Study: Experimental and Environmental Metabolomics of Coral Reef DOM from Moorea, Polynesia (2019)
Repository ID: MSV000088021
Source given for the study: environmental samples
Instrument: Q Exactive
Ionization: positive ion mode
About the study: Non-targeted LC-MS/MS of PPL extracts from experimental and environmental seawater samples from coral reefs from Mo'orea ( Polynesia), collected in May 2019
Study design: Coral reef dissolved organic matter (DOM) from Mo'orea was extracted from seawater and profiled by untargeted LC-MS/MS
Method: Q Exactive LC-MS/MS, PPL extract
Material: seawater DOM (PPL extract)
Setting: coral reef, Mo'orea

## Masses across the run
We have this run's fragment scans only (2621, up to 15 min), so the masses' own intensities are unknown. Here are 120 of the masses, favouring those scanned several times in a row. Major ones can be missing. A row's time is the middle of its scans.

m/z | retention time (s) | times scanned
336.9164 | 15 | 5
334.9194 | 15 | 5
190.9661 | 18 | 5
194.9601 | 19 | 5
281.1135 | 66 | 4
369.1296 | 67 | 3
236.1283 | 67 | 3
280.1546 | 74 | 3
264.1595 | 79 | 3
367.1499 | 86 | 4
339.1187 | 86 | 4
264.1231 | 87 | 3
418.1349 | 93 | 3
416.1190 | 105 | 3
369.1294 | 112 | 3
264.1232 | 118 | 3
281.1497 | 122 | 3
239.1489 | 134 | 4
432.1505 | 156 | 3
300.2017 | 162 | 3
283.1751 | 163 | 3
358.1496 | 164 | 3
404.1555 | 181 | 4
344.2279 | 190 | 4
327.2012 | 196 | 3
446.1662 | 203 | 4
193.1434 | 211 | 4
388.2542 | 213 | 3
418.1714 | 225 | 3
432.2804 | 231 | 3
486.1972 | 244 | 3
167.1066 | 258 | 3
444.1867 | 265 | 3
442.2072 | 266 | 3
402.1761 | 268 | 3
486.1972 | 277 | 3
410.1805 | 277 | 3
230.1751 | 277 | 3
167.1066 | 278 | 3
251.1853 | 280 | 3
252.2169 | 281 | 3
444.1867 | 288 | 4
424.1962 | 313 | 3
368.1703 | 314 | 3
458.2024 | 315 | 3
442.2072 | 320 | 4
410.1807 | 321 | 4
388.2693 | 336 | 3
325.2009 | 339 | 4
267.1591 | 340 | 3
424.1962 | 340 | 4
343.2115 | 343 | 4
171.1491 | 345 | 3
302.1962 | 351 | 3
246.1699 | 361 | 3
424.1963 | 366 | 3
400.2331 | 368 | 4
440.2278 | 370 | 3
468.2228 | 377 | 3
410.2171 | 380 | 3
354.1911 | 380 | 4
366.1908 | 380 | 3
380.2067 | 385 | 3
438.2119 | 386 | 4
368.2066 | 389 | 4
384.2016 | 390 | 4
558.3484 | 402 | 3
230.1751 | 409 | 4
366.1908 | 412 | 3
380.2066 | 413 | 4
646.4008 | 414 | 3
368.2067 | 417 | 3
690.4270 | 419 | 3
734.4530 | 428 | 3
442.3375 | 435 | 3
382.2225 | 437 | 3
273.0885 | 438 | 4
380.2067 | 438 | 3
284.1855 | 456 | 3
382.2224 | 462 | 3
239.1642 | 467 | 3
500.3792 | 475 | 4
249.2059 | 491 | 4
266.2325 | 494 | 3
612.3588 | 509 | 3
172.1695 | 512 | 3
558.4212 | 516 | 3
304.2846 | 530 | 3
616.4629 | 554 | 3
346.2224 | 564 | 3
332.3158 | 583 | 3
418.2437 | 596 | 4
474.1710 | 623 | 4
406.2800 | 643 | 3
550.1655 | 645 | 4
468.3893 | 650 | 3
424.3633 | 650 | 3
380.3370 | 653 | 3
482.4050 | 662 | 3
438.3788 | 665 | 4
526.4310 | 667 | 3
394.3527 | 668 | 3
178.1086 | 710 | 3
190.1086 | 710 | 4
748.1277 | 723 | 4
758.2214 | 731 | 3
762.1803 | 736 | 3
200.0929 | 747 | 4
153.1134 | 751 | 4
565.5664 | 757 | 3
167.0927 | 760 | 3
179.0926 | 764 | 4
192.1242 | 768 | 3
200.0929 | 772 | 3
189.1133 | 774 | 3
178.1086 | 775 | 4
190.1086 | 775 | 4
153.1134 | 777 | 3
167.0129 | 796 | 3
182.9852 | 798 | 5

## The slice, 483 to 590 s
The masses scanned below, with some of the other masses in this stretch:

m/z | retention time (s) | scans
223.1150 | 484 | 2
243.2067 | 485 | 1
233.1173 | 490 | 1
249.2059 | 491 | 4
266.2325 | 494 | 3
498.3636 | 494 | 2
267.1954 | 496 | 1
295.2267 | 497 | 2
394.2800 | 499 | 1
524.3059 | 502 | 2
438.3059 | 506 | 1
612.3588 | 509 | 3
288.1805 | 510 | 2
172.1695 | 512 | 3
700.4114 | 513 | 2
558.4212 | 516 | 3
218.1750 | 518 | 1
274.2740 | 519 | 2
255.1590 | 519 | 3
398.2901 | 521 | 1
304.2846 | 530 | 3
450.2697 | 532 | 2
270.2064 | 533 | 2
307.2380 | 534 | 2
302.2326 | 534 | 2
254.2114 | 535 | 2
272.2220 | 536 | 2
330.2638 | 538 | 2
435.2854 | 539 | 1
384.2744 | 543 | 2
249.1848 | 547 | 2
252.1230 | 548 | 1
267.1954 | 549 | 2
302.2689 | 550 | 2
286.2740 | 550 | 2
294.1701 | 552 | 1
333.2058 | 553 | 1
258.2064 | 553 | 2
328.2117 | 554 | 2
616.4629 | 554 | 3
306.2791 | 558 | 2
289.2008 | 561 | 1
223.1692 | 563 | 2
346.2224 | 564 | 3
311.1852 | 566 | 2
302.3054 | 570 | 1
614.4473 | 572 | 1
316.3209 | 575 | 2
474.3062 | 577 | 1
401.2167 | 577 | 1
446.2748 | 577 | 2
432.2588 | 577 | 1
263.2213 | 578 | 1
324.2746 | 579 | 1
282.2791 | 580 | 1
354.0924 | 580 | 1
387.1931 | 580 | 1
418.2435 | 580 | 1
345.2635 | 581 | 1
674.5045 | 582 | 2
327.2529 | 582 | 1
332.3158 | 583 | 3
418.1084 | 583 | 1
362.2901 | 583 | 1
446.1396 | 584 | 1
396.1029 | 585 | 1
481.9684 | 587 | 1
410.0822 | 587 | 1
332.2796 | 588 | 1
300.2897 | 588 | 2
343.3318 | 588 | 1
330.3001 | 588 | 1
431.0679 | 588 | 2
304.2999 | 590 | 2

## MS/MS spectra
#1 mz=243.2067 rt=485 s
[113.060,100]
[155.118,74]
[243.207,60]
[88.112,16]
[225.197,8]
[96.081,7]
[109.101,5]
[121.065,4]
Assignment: Ion C13H27N2O2+, likely [M+H]+ of C13H26N2O2; structure open.
Assigned peaks: 243.207 precursor | 225.197 C13H25N2O+ loss of H2O | 155.118 C8H15N2O+ loss of C5H12O | 121.065 C8H9O+ | 113.060 C6H9O2+ loss of C7H18N2 | 109.101 C8H13+ loss of C5H14N2O2 | 96.081 C6H10N+ loss of C7H17NO2 | 88.112 C5H14N+ loss of C8H13NO2

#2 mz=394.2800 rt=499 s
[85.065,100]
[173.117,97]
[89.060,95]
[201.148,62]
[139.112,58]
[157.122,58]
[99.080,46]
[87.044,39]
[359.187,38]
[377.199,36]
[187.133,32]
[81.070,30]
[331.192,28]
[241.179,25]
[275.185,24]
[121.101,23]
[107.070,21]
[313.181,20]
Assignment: Ion C19H40NO7+, likely [M+NH4]+ of C19H36O7; structure open.
Assigned peaks: 275.185 C14H27O5+ loss of C5H13NO2 | 201.148 C11H21O3+ loss of C8H19NO4 | 187.133 C10H19O3+ | 173.117 C9H17O3+ | 157.122 C9H17O2+ | 139.112 C9H15O+ | 121.101 C9H13+ | 107.070 C4H11O3+ | 99.080 C6H11O+ | 89.060 C4H9O2+ | 87.044 C4H7O2+ | 85.065 C5H9O+ | 81.070 C6H9+

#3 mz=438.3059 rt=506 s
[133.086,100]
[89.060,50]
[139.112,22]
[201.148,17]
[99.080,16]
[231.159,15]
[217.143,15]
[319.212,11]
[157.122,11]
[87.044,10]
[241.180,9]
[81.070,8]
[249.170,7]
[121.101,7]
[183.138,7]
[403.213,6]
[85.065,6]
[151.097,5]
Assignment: Ion C21H44NO8+, likely [M+NH4]+ of C21H40O8; structure open.
Assigned peaks: 319.212 C16H31O6+ loss of C5H13NO2 | 249.170 C12H25O5+ loss of C9H19NO3 | 231.159 C12H23O4+ | 217.143 C11H21O4+ | 201.148 C11H21O3+ | 183.138 C11H19O2+ | 157.122 C9H17O2+ | 151.097 C6H15O4+ | 139.112 C9H15O+ | 133.086 C6H13O3+ | 121.101 C9H13+ | 99.080 C6H11O+ | 89.060 C4H9O2+ | 87.044 C4H7O2+ | 85.065 C5H9O+ | 81.070 C6H9+

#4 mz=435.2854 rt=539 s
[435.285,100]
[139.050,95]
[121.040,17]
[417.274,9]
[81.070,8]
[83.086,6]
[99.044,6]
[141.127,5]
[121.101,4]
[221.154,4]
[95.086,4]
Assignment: Ion formula probably C24H39N2O5+. Another ion of the same compound would help confirm this.
Assigned peaks: 435.285 precursor | 417.274 C24H37N2O4+ loss of H2O | 221.154 C14H21O2+ | 141.127 C9H17O+ | 139.050 C6H7N2O2+ | 121.101 C9H13+ | 121.040 C6H5N2O+ | 99.044 C5H7O2+ | 95.086 C7H11+ | 83.086 C6H11+ | 81.070 C6H9+

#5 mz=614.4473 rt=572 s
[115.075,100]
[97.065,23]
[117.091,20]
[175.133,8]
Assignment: Ion C30H64NO11+, likely [M+NH4]+ of C30H60O11; structure open. Class: Organooxygen compounds.
Structure candidates for C30H60O11 [M+NH4]+, most likely first: 14% CC(O)COC(C)COC(C)COC(C)COC(C)COC(C)COC(C)COC(C)COC(C)COCC1CO1 (in silico) | 3% CC(CO)OCC(C)OCC(C)OCC(C)OCC(C)OCC(C)OCC(C)OCC(C)OCC(C)OCC1CO1 (in silico) | 83% not listed
Assigned peaks: 175.133 C9H19O3+ | 117.091 C6H13O2+ | 115.075 C6H11O2+ | 97.065 C6H9O+

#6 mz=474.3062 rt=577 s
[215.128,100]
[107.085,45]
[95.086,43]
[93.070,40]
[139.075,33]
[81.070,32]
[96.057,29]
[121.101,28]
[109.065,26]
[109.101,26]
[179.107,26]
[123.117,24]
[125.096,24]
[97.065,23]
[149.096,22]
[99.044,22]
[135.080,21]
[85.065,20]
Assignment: Composition C24H44NO8+; not identified further.
Assigned peaks: 215.128 C11H19O4+ | 179.107 C11H15O2+ | 149.096 C10H13O+ | 139.075 C8H11O2+ | 135.080 C9H11O+ | 125.096 C8H13O+ | 123.117 C9H15+ | 121.101 C9H13+ | 109.101 C8H13+ | 109.065 C7H9O+ | 107.085 C8H11+ | 99.044 C5H7O2+ | 97.065 C6H9O+ | 95.086 C7H11+ | 93.070 C7H9+ | 85.065 C5H9O+ | 81.070 C6H9+

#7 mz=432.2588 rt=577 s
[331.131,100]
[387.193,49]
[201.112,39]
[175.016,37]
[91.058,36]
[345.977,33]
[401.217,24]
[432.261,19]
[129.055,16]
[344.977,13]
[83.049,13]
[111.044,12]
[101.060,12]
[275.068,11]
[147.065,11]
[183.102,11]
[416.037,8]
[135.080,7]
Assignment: Ion formula probably C21H38NO8+. A better scan would help confirm this. Some main peaks are unassigned, so the spectrum may be mixed.

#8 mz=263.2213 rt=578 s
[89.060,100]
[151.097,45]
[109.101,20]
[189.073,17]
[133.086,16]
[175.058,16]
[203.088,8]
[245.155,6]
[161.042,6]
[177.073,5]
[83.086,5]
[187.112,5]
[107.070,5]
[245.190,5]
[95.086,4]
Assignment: Tentatively 2-[2-(2-octoxyethoxy)ethoxy]ethanol, CCCCCCCCOCCOCCOCCO or a related isomer (C14H30O4, [M+H]+). Class: Organooxygen compounds.
Structure candidates for C14H30O4 [M+H]+, most likely first: 14% 2-[2-(2-octoxyethoxy)ethoxy]ethanol, CCCCCCCCOCCOCCOCCO | 86% not listed
Assigned peaks: 151.097 C6H15O4+ loss of C8H16 | 109.101 C8H13+ | 107.070 C4H11O3+ loss of C10H20O | 95.086 C7H11+ | 83.086 C6H11+

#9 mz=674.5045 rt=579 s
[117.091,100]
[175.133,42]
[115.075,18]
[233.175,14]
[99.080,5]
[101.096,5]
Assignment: [M+NH4]+ of C33H68O12, probably PPG (11), CC(O)COC(C)COC(C)COC(C)COC(C)COC(C)COC(C)COC(C)COC(C)COC(C)COC(C)CO. Class: Organooxygen compounds.
Structure candidates for C33H68O12 [M+NH4]+, most likely first: 71% PPG (11), CC(O)COC(C)COC(C)COC(C)COC(C)COC(C)COC(C)COC(C)COC(C)COC(C)COC(C)CO | 29% not listed
Assigned peaks: 233.175 C12H25O4+ | 175.133 C9H19O3+ | 117.091 C6H13O2+ | 115.075 C6H11O2+ | 101.096 C6H13O+ | 99.080 C6H11O+

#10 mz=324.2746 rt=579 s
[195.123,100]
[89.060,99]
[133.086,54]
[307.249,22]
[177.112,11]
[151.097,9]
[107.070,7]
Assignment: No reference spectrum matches. No confident formula. Losses from the precursor: NH3 to 307.249. Fragments with one fitting formula: 151.097 C6H15O4+, 107.070 C4H11O3+, 89.060 C4H9O2+. Commonly read as 89.060 (polyethylene glycol unit), though other structures fit.

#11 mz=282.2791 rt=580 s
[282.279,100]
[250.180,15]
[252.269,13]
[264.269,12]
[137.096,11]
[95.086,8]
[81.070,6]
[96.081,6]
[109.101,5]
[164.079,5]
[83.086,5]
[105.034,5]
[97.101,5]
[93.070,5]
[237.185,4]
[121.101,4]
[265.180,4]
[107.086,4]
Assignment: Composition C18H36NO+; not identified further.
Assigned peaks: 282.279 precursor | 264.269 C18H34N+ loss of H2O | 252.269 C17H34N+ loss of CH2O | 137.096 C9H13O+ | 121.101 C9H13+ | 109.101 C8H13+ loss of C10H23NO | 107.086 C8H11+ | 97.101 C7H13+ loss of C11H23NO | 96.081 C6H10N+ loss of C12H26O | 95.086 C7H11+ loss of C11H25NO | 93.070 C7H9+ | 83.086 C6H11+ loss of C12H25NO | 81.070 C6H9+

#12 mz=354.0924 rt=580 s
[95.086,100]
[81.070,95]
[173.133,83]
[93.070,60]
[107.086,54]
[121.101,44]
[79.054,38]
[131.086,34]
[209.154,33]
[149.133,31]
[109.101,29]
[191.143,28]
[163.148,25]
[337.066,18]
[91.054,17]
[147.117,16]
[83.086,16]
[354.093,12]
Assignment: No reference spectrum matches. Formula candidates: C17H21ClNO3S+ 0.44. Losses from the precursor: NH3 to 337.066. Fragments with one fitting formula: 149.133 C11H17+, 147.117 C11H15+, 131.086 C10H11+, 121.101 C9H13+, 109.101 C8H13+, 107.086 C8H11+, 95.086 C7H11+, 93.070 C7H9+, 91.054 C7H7+, 83.086 C6H11+, 81.070 C6H9+, 79.054 C6H7+. Commonly read as 91.054 (benzyl or tropylium), though other structures fit.

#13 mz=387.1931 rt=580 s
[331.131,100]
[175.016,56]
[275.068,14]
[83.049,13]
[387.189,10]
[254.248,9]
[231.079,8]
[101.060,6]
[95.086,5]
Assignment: Ion C21H27N2O5+, likely [M+H]+ of C21H26N2O5; structure open.

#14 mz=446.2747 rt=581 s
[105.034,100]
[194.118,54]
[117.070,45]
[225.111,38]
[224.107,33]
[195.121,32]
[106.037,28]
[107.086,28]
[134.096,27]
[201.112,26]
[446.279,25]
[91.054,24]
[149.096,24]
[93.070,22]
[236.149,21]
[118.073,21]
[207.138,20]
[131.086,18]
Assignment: Ion formula probably C22H40NO8+. A better scan would help confirm this.
Assigned peaks: 446.279 precursor | 236.149 C10H22NO5+ | 224.107 C15H14NO+ | 207.138 C13H19O2+ | 201.112 C10H17O4+ | 194.118 C11H16NO2+ | 149.096 C10H13O+ | 131.086 C10H11+ | 117.070 C9H9+ | 107.086 C8H11+ | 105.034 C7H5O+ | 93.070 C7H9+ | 91.054 C7H7+

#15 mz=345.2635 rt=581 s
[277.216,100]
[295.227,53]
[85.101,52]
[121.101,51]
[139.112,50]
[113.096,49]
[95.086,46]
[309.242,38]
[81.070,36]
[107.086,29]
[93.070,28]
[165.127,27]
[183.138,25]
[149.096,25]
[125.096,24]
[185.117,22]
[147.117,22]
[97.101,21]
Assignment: Tentatively the lipid FA 18:1;O3 methyl ester (C19H36O5, [M+H]+).
Assigned peaks: 309.242 C19H33O3+ loss of 2 H2O | 295.227 C18H31O3+ | 277.216 C18H29O2+ | 185.117 C10H17O3+ loss of C9H20O2 | 183.138 C11H19O2+ loss of C8H18O3 | 165.127 C11H17O+ | 149.096 C10H13O+ | 147.117 C11H15+ | 139.112 C9H15O+ | 125.096 C8H13O+ | 121.101 C9H13+ | 113.096 C7H13O+ | 107.086 C8H11+ | 97.101 C7H13+ | 95.086 C7H11+ | 93.070 C7H9+ | 85.101 C6H13+ | 81.070 C6H9+

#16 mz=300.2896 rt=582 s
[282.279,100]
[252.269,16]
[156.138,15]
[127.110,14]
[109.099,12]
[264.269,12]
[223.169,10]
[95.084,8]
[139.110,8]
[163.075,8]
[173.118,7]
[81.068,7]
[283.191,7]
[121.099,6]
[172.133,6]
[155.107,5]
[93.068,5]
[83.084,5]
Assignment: Ion C18H38NO2+, likely [M+H]+ of C18H37NO2; structure open.
Assigned peaks: 282.279 C18H36NO+ loss of H2O | 264.269 C18H34N+ loss of 2 H2O | 252.269 C17H34N+ loss of CH4O2 | 172.133 C9H18NO2+ loss of C9H20 | 156.138 C9H18NO+ loss of C9H20O | 155.107 C9H15O2+

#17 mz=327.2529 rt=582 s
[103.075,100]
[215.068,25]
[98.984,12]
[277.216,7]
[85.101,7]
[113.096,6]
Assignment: Ion C19H35O4+, likely [M+H]+ of C19H34O4; structure open. Class: Fatty Acyls.
Assigned peaks: 277.216 C18H29O2+ | 113.096 C7H13O+ | 103.075 C5H11O2+ | 85.101 C6H13+

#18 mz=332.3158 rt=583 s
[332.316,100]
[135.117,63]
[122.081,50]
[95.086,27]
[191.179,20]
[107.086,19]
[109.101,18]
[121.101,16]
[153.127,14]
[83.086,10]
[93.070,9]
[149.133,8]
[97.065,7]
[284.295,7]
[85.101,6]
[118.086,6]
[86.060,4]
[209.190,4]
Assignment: Ion formula probably C19H42NO3+. A better scan would help confirm this.
Assigned peaks: 332.316 precursor | 284.295 C18H38NO+ loss of CH4O2 | 153.127 C10H17O+ | 149.133 C11H17+ | 135.117 C10H15+ | 122.081 C4H12NO3+ | 121.101 C9H13+ | 118.086 C5H12NO2+ | 109.101 C8H13+ | 107.086 C8H11+ | 97.065 C6H9O+ | 95.086 C7H11+ | 93.070 C7H9+ | 86.060 C4H8NO+ | 85.101 C6H13+ | 83.086 C6H11+

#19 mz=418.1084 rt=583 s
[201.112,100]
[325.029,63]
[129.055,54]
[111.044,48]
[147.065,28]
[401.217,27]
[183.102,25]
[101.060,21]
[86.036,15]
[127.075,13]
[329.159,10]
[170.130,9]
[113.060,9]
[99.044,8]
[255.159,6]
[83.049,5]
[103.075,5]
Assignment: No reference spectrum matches. Formula candidates: C11H26NNaO12P+ 0.20; C15H20N3O11+ 0.08. Fragments with one fitting formula: 147.065 C6H11O4+, 129.055 C6H9O3+, 127.075 C7H11O2+, 113.060 C6H9O2+, 111.044 C6H7O2+, 101.060 C5H9O2+, 99.044 C5H7O2+.

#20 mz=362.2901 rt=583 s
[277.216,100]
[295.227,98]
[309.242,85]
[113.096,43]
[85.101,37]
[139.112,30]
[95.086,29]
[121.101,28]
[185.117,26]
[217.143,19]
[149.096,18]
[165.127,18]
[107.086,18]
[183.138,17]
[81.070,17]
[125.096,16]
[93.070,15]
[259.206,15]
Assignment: Comes out with scan 15, and the two masses fit one molecule, C19H36O5, as [M+H]+ there and [M+NH4]+ here. Tentatively the lipid FA 18:1;O3 methyl ester (C19H36O5, [M+NH4]+).
Assigned peaks: 309.242 C19H33O3+ loss of 2 H2O + NH3 | 295.227 C18H31O3+ | 277.216 C18H29O2+ | 259.206 C18H27O+ | 217.143 C11H21O4+ loss of C8H19NO | 185.117 C10H17O3+ | 183.138 C11H19O2+ | 165.127 C11H17O+ | 149.096 C10H13O+ | 139.112 C9H15O+ | 125.096 C8H13O+ | 121.101 C9H13+ | 113.096 C7H13O+ | 107.086 C8H11+ | 95.086 C7H11+ | 93.070 C7H9+ | 85.101 C6H13+ | 81.070 C6H9+

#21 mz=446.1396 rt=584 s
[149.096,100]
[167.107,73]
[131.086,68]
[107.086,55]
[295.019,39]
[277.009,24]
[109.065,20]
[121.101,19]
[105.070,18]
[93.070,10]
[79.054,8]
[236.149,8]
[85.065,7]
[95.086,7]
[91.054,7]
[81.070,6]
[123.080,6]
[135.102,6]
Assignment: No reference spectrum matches. No confident formula. Fragments with one fitting formula: 167.107 C10H15O2+, 149.096 C10H13O+, 135.102 C6H15O3+, 131.086 C10H11+, 123.080 C8H11O+, 121.101 C9H13+, 109.065 C7H9O+, 107.086 C8H11+, 105.070 C8H9+, 95.086 C7H11+, 93.070 C7H9+, 91.054 C7H7+, 85.065 C5H9O+, 81.070 C6H9+, 79.054 C6H7+.

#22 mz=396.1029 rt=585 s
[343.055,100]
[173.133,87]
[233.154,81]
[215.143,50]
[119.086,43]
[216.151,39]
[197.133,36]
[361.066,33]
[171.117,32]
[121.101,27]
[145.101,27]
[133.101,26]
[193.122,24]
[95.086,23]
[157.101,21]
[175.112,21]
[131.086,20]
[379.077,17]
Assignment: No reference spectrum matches. No confident formula. Losses from the precursor: NH3 to 379.077, H2O + NH3 to 361.066. Fragments with one fitting formula: 173.133 C13H17+, 171.117 C13H15+, 157.101 C12H13+, 145.101 C11H13+, 133.101 C10H13+, 131.086 C10H11+, 121.101 C9H13+, 119.086 C9H11+, 95.086 C7H11+.

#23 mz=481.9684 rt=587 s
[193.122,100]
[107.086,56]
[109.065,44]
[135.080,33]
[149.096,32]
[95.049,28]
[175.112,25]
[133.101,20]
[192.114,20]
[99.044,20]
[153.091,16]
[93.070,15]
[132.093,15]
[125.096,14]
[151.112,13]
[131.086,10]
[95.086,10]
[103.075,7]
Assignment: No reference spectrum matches. No confident formula. Fragments with one fitting formula: 153.091 C9H13O2+, 151.112 C10H15O+, 149.096 C10H13O+, 135.080 C9H11O+, 133.101 C10H13+, 131.086 C10H11+, 125.096 C8H13O+, 109.065 C7H9O+, 107.086 C8H11+, 103.075 C5H11O2+, 99.044 C5H7O2+, 95.086 C7H11+, 95.049 C6H7O+, 93.070 C7H9+.

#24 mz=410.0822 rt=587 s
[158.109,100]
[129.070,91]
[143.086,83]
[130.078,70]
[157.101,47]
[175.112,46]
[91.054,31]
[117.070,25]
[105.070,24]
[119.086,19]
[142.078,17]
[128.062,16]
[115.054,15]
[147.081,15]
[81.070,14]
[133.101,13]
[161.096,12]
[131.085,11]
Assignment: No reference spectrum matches. Formula candidates: C22H18Cl2N3O+ 0.41; C12H22NNaO11P+ 0.15; C19H21ClNO5S+ 0.12. Fragments with one fitting formula: 157.101 C12H13+, 143.086 C11H11+, 133.101 C10H13+, 131.085 C10H11+, 129.070 C10H9+, 119.086 C9H11+, 117.070 C9H9+, 115.054 C9H7+, 105.070 C8H9+, 91.054 C7H7+, 81.070 C6H9+. Commonly read as 91.054 (benzyl or tropylium), though other structures fit.

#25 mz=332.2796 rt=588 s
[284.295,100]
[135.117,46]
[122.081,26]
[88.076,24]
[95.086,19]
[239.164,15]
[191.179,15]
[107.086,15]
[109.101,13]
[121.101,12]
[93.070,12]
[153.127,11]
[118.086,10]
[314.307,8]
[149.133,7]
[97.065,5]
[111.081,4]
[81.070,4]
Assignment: Ion formula probably C18H38NO4+.
Assigned peaks: 153.127 C10H17O+ | 149.133 C11H17+ | 135.117 C10H15+ | 121.101 C9H13+ | 111.081 C7H11O+ | 109.101 C8H13+ | 107.086 C8H11+ | 97.065 C6H9O+ | 95.086 C7H11+ | 93.070 C7H9+ | 81.070 C6H9+

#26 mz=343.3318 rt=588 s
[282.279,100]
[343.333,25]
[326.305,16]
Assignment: Ion C20H43N2O2+, likely [M+H]+ of C20H42N2O2; structure open.
Structure candidates for C20H42N2O2 [M+H]+, most likely first: 16% N-[2-(2-hydroxyethylamino)ethyl]hexadecanamide, CCCCCCCCCCCCCCCC(=O)NCCNCCO | 6% CCCCCCCCCCCCCCCC(=O)N(CCN)CCO (in silico) | 78% not listed
Assigned peaks: 343.333 precursor | 326.305 C20H40NO2+ loss of NH3 | 282.279 C18H36NO+ loss of C2H7NO

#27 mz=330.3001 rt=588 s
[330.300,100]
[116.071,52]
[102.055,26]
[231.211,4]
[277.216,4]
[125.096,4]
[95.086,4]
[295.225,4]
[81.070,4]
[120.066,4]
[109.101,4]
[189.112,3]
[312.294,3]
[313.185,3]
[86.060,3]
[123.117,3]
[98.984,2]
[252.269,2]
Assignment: Tentatively CCCCCCCCCCCCCCCNC(C(=O)O)C(C)O or a related isomer (C19H39NO3, [M+H]+).
Assigned peaks: 330.300 precursor | 252.269 C17H34N+ loss of C2H6O3 | 231.211 C17H27+ | 125.096 C8H13O+ | 123.117 C9H15+ | 120.066 C4H10NO3+ | 116.071 C5H10NO2+ | 109.101 C8H13+ | 102.055 C4H8NO2+ | 95.086 C7H11+ | 86.060 C4H8NO+ | 81.070 C6H9+

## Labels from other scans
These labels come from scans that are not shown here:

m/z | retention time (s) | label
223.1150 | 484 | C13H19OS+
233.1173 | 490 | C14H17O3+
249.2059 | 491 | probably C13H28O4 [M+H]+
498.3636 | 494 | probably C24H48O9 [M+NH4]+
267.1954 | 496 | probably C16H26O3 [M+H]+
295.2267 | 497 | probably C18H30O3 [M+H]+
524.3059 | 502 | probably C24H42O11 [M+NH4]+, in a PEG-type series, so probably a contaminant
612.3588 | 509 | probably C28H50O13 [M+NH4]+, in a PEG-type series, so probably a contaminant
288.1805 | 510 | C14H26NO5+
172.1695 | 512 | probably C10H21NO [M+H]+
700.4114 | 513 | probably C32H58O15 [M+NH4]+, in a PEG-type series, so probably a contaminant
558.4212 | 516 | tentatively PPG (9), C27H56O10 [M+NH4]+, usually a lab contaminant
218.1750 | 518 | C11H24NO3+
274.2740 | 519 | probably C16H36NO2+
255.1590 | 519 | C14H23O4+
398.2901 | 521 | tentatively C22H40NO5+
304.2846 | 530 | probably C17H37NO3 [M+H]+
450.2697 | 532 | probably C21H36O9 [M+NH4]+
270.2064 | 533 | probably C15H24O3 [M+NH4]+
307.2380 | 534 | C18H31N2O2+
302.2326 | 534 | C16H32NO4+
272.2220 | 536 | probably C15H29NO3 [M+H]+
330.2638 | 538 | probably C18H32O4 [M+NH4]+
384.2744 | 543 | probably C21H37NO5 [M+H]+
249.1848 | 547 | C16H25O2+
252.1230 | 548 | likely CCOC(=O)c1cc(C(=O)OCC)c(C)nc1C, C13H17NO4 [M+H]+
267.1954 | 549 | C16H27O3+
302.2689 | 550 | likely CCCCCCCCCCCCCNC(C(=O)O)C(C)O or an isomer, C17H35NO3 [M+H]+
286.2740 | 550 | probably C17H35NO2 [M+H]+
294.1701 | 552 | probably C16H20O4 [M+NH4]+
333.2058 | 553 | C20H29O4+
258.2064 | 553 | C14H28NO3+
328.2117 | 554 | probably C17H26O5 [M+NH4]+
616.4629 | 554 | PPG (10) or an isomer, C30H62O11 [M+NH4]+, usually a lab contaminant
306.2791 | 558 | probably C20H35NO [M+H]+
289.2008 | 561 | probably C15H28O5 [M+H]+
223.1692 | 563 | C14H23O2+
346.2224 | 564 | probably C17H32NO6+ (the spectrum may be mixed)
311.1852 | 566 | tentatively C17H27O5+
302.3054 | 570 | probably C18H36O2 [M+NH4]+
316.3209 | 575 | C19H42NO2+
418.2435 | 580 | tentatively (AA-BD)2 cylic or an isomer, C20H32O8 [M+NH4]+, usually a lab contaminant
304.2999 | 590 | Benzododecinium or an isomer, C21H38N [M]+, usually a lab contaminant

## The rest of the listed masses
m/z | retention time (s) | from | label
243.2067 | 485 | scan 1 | probably C13H26N2O2 [M+H]+
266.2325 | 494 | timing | probably [M+NH4]+ of the molecule that gives 249.2059 (C13H28O4)
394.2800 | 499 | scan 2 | probably C19H36O7 [M+NH4]+
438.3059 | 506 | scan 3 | probably C21H40O8 [M+NH4]+
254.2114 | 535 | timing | probably [M+H-H2O]+ of the molecule that gives 272.2220 (C15H29NO3)
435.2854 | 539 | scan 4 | tentatively C24H39N2O5+
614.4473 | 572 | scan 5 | probably C30H60O11 [M+NH4]+
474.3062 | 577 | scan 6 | C24H44NO8+
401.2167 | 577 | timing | probably [M+H]+ of the molecule that gives 418.2435 (tentatively (AA-BD)2 cylic or an isomer), usually a lab contaminant
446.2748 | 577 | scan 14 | tentatively C22H40NO8+
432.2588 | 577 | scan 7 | tentatively C21H38NO8+ (the spectrum may be mixed)
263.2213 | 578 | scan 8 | tentatively 2-[2-(2-octoxyethoxy)ethoxy]ethanol or an isomer, C14H30O4 [M+H]+, usually a lab contaminant
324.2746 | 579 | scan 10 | unknown
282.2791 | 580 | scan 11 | C18H36NO+
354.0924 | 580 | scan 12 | unknown
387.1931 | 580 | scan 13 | probably C21H26N2O5 [M+H]+
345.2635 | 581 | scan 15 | tentatively FA 18:1;O3 methyl ester, C19H36O5 [M+H]+
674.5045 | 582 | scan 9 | likely PPG (11), C33H68O12 [M+NH4]+, usually a lab contaminant
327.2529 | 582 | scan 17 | probably C19H34O4 [M+H]+
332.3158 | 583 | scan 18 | tentatively C19H42NO3+
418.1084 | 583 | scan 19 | unknown
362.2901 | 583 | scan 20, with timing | probably [M+NH4]+ of the molecule that gives 345.2635 (tentatively FA 18:1;O3 methyl ester)
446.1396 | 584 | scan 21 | unknown
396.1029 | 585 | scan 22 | unknown
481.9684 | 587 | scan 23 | unknown
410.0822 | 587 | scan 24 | unknown
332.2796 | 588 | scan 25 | tentatively C18H38NO4+
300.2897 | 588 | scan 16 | probably C18H37NO2 [M+H]+
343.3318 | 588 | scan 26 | probably C20H42N2O2 [M+H]+
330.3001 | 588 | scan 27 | tentatively CCCCCCCCCCCCCCCNC(C(=O)O)C(C)O or an isomer, C19H39NO3 [M+H]+
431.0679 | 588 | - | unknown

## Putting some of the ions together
- At 491 s, 2 masses probably come from one molecule, C13H28O4: 249.2059 [M+H]+ and 266.2325 [M+NH4]+.
- At 536 s, 2 masses probably come from one molecule, C15H29NO3: 272.2220 [M+H]+ and 254.2114 [M+H-H2O]+.
- At 580 s, 2 masses probably come from one molecule, tentatively (AA-BD)2 cylic or an isomer (C20H32O8), usually a lab contaminant: 418.2435 [M+NH4]+ and 401.2167 [M+H]+.
- At 581 s, 2 masses probably come from one molecule, tentatively FA 18:1;O3 methyl ester (C19H36O5): 345.2635 [M+H]+ and 362.2901 [M+NH4]+.